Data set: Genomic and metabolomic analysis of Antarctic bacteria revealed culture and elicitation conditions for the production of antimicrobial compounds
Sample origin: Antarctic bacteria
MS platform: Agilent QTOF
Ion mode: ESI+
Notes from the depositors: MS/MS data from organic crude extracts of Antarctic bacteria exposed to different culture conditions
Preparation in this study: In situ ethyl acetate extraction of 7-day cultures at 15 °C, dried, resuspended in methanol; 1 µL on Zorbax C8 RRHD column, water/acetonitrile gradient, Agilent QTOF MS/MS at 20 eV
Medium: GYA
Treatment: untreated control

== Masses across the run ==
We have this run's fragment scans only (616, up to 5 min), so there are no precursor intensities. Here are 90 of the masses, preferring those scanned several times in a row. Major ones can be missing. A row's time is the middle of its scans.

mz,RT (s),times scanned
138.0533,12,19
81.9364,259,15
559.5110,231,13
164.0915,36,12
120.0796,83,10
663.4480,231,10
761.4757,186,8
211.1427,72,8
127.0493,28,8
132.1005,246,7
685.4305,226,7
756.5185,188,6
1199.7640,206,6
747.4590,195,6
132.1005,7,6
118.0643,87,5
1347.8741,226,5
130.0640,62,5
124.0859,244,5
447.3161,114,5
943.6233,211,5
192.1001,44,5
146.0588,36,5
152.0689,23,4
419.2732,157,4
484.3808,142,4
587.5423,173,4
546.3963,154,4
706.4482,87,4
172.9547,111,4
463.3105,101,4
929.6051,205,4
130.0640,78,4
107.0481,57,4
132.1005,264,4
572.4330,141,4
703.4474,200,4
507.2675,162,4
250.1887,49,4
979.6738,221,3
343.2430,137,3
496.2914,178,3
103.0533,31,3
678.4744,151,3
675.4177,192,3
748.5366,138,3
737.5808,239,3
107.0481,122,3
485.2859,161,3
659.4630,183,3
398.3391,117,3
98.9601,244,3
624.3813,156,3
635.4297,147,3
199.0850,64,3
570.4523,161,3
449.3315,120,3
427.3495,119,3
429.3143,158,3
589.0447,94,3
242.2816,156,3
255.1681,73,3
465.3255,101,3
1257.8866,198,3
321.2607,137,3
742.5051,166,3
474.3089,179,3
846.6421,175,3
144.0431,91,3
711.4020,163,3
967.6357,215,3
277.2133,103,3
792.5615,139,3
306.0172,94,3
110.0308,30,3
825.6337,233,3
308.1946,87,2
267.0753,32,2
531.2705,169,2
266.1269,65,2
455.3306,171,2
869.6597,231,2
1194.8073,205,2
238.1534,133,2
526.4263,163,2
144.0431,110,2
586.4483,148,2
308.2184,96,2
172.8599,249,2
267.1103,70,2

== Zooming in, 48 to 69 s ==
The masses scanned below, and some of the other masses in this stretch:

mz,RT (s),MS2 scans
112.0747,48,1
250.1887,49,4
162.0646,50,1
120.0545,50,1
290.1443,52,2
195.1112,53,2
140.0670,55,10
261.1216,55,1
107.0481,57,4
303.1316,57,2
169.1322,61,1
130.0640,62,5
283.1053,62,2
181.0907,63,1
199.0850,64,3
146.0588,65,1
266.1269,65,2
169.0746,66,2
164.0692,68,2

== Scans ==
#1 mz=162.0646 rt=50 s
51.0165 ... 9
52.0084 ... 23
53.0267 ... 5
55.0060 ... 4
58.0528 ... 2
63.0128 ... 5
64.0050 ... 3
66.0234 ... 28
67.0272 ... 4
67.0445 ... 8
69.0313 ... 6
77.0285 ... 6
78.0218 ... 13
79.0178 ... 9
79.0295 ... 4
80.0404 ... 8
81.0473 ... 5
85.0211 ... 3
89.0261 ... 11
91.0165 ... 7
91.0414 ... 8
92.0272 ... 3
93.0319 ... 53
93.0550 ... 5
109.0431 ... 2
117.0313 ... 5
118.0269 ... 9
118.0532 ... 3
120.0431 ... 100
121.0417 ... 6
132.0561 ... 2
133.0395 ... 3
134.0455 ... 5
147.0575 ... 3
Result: Likely formula C8H7N3O ([M+H]+, ion C8H8N3O+). A better scan would help confirm this. Estimated probability 0.74.
Chance of each structure for C8H7N3O [M+H]+: 4-Acetylimidazo[4,5-c]pyridine, CC(=O)c1nccc2nc[nH]c12 (0.10); 1-(7H-pyrrolo[2,3-d]pyrimidin-2-yl)ethanone, CC(=O)c1ncc2cc[nH]c2n1 (0.04); other (0.86)
Peak formulas, by exact mass: 120.0431 C7H6NO+ (loss of CH2N2); 118.0269 C7H4NO+ (loss of CH4N2); 79.0295 C4H3N2+ (loss of C4H5NO); 79.0178 C5H3O+ (loss of C3H5N3)

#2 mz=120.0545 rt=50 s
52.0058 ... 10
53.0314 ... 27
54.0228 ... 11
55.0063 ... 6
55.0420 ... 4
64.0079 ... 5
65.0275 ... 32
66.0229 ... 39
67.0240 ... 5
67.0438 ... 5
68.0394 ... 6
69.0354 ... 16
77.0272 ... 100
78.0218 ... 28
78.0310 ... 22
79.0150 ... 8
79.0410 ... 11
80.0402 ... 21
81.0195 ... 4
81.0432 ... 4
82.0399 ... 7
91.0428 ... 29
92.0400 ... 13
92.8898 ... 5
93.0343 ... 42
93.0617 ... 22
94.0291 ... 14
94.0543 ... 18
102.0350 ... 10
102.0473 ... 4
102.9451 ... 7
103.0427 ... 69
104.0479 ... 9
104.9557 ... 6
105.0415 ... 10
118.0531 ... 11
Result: The ion is C6H6N3+. A better scan would help confirm this.

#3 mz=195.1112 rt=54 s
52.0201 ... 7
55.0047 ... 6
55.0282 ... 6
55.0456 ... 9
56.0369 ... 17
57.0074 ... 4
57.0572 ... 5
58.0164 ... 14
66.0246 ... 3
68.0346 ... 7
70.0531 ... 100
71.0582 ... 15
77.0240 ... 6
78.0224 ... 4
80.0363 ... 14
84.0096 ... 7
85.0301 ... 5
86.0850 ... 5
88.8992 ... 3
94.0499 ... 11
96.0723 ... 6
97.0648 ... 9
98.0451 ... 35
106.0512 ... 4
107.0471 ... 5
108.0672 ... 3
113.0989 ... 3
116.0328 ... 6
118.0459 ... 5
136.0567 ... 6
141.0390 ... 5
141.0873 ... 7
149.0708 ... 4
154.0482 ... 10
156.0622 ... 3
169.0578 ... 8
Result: Best ion formula, uncertain: C10H15N2O2+. A better scan would help confirm this. Estimated probability 0.77.
Peak formulas, by exact mass: 97.0648 C6H9O+ (loss of C4H6N2O); 55.0282 C2H3N2+

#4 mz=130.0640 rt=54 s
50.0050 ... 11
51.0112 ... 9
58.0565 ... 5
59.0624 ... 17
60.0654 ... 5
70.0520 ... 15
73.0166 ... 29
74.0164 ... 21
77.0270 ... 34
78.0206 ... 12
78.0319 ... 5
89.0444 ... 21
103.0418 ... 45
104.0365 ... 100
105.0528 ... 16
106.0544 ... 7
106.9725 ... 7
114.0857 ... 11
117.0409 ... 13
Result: The ion is C9H8N+. A better scan would help confirm this.

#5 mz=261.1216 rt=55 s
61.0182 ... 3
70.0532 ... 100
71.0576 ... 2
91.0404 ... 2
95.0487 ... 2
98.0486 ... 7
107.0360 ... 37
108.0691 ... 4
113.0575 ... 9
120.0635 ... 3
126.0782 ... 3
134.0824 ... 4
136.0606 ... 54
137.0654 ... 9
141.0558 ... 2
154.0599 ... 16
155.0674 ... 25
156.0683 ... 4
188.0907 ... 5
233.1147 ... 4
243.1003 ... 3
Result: Tentatively cyclo(tyrosyl-prolyl), O=C1NC(Cc2ccc(O)cc2)C(=O)N2CCCC12 or a related isomer (C14H16N2O3, [M+H]+). A better scan would help confirm this. Estimated probability 0.52.

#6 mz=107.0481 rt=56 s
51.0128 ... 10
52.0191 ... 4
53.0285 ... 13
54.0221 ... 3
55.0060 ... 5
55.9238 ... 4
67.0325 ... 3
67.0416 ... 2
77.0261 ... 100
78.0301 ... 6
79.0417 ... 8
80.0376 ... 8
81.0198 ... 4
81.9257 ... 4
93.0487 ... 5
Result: The ion is C7H7O+. A better scan would help confirm this. Much of the strong signal is not assigned to this ion.

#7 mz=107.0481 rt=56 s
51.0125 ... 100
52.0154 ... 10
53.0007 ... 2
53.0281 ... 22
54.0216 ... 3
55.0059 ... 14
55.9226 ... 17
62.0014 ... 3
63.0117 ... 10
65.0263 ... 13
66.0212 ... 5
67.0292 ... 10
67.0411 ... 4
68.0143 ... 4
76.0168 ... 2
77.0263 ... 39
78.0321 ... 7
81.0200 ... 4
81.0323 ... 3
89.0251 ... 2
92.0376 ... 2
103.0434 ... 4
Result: The ion is C7H7O+. A better scan would help confirm this. Much of the strong signal is not assigned to this ion.

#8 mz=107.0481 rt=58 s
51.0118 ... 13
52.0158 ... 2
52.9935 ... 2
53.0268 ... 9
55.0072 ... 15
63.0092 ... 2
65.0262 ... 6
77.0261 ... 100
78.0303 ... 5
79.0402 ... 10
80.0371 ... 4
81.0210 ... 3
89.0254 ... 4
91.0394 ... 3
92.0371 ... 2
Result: Best ion formula, uncertain: C7H7O+. A better scan would help confirm this. Much of the strong signal is not assigned to this ion.

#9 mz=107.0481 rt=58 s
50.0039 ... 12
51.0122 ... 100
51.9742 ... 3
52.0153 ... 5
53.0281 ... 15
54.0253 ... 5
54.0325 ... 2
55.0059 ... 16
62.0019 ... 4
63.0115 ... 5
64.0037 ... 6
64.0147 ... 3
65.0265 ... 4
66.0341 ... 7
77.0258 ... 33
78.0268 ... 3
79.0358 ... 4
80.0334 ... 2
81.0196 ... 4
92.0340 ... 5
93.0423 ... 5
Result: Best ion formula, uncertain: C7H7O+. A better scan would help confirm this. Much of the strong signal is not assigned to this ion.

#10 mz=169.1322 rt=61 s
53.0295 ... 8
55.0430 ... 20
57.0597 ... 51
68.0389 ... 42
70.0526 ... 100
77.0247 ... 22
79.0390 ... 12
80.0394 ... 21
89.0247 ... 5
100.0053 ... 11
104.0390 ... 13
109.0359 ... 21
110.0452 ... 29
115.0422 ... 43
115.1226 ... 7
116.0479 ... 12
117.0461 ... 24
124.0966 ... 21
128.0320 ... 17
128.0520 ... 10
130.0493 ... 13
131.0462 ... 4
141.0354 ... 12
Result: Best ion formula, uncertain: C9H17N2O+. A better scan would help confirm this. Much of the strong signal is not assigned to this ion.

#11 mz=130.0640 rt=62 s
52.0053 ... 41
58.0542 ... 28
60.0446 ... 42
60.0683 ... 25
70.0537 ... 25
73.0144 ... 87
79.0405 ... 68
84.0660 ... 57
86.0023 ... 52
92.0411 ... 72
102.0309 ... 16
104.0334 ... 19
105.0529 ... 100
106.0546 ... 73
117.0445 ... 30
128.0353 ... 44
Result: The ion is C9H8N+. A better scan would help confirm this.

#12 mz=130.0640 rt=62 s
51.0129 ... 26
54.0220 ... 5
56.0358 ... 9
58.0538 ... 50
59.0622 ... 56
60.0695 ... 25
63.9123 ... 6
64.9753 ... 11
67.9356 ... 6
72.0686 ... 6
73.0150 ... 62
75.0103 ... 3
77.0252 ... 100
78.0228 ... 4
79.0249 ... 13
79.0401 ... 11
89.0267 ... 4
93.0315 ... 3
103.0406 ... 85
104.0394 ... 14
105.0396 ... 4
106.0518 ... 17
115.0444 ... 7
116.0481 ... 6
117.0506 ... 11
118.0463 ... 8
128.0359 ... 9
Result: The ion is C9H8N+. A better scan would help confirm this.

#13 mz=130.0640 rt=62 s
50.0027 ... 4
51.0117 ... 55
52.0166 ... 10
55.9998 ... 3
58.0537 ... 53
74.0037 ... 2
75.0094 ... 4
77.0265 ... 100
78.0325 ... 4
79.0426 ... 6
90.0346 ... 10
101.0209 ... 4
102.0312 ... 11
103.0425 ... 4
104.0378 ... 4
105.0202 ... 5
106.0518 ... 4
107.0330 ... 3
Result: Best ion formula, uncertain: C9H8N+. Estimated probability 0.53.
Chance of each structure for C9H7N [M+H]+: Quinoline, c1ccc2ncccc2c1 (0.22); other (0.78)
Peak formulas, by exact mass: 90.0346 C6H4N+ (loss of C3H4)

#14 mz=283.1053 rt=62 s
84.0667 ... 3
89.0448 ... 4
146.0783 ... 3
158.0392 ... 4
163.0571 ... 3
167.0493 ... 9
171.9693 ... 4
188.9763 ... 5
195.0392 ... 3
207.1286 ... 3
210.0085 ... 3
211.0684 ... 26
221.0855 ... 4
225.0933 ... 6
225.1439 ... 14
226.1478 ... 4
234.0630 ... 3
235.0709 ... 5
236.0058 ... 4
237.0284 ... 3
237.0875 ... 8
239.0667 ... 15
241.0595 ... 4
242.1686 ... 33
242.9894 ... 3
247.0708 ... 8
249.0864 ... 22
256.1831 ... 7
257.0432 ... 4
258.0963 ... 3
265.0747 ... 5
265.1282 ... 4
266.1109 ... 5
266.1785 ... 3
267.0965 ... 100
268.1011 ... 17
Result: Best ion formula, uncertain: C16H15N2O3+. A better scan would help confirm this.

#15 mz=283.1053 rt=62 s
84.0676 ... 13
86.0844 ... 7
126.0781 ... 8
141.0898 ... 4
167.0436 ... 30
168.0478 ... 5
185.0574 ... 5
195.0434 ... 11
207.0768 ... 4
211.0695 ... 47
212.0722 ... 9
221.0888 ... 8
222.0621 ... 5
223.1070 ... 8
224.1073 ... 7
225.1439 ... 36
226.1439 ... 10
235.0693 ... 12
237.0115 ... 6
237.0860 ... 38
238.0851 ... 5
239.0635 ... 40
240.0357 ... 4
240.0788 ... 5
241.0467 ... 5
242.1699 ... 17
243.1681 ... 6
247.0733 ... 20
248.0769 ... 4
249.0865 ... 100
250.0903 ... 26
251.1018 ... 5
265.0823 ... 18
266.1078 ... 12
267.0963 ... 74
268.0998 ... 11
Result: Best ion formula, uncertain: C16H15N2O3+. A better scan would help confirm this. Much of the strong signal is not assigned to this ion.

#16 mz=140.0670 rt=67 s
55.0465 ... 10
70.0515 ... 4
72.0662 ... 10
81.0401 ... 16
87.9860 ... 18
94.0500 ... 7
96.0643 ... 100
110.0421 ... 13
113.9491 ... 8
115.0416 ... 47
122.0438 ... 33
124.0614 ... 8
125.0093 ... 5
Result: Best ion formula, uncertain: C5H11NNaO2+. A better scan would help confirm this.

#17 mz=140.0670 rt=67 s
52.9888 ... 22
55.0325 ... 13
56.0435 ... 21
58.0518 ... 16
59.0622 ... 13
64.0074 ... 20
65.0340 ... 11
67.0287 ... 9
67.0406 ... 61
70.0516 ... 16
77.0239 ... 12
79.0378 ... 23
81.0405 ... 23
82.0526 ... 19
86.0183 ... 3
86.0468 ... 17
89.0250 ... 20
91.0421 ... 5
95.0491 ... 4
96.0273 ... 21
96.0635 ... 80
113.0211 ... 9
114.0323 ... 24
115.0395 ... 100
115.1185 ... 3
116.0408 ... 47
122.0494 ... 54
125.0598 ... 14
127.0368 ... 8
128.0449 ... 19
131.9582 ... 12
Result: Best ion formula, uncertain: C5H11NNaO2+. A better scan would help confirm this. Much of the strong signal is not assigned to this ion.

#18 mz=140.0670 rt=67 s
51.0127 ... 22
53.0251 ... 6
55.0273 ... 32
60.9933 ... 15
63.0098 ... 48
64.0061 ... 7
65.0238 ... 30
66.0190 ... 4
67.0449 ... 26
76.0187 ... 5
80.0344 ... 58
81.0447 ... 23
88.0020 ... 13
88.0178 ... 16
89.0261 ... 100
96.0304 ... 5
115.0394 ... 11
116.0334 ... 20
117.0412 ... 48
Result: Best ion formula, uncertain: C5H11NNaO2+. A better scan would help confirm this. Much of the strong signal is not assigned to this ion.

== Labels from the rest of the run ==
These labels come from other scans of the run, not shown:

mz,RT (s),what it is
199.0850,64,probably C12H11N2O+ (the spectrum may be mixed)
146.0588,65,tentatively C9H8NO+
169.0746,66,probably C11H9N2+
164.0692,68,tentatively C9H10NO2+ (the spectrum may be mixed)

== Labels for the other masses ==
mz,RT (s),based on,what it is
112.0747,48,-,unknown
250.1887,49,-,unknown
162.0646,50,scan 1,probably C8H7N3O [M+H]+
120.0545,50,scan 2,probably C6H6N3+
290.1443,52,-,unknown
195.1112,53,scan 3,tentatively C10H15N2O2+
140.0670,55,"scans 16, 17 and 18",tentatively C5H11NNaO2+
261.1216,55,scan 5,"tentatively cyclo(tyrosyl-prolyl) or an isomer, C14H16N2O3 [M+H]+"
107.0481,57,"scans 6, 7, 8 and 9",probably C7H7O+ (the spectrum may be mixed)
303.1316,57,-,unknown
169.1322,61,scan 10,tentatively C9H17N2O+ (the spectrum may be mixed)
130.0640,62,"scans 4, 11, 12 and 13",probably C9H8N+
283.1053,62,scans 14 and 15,tentatively C16H15N2O3+
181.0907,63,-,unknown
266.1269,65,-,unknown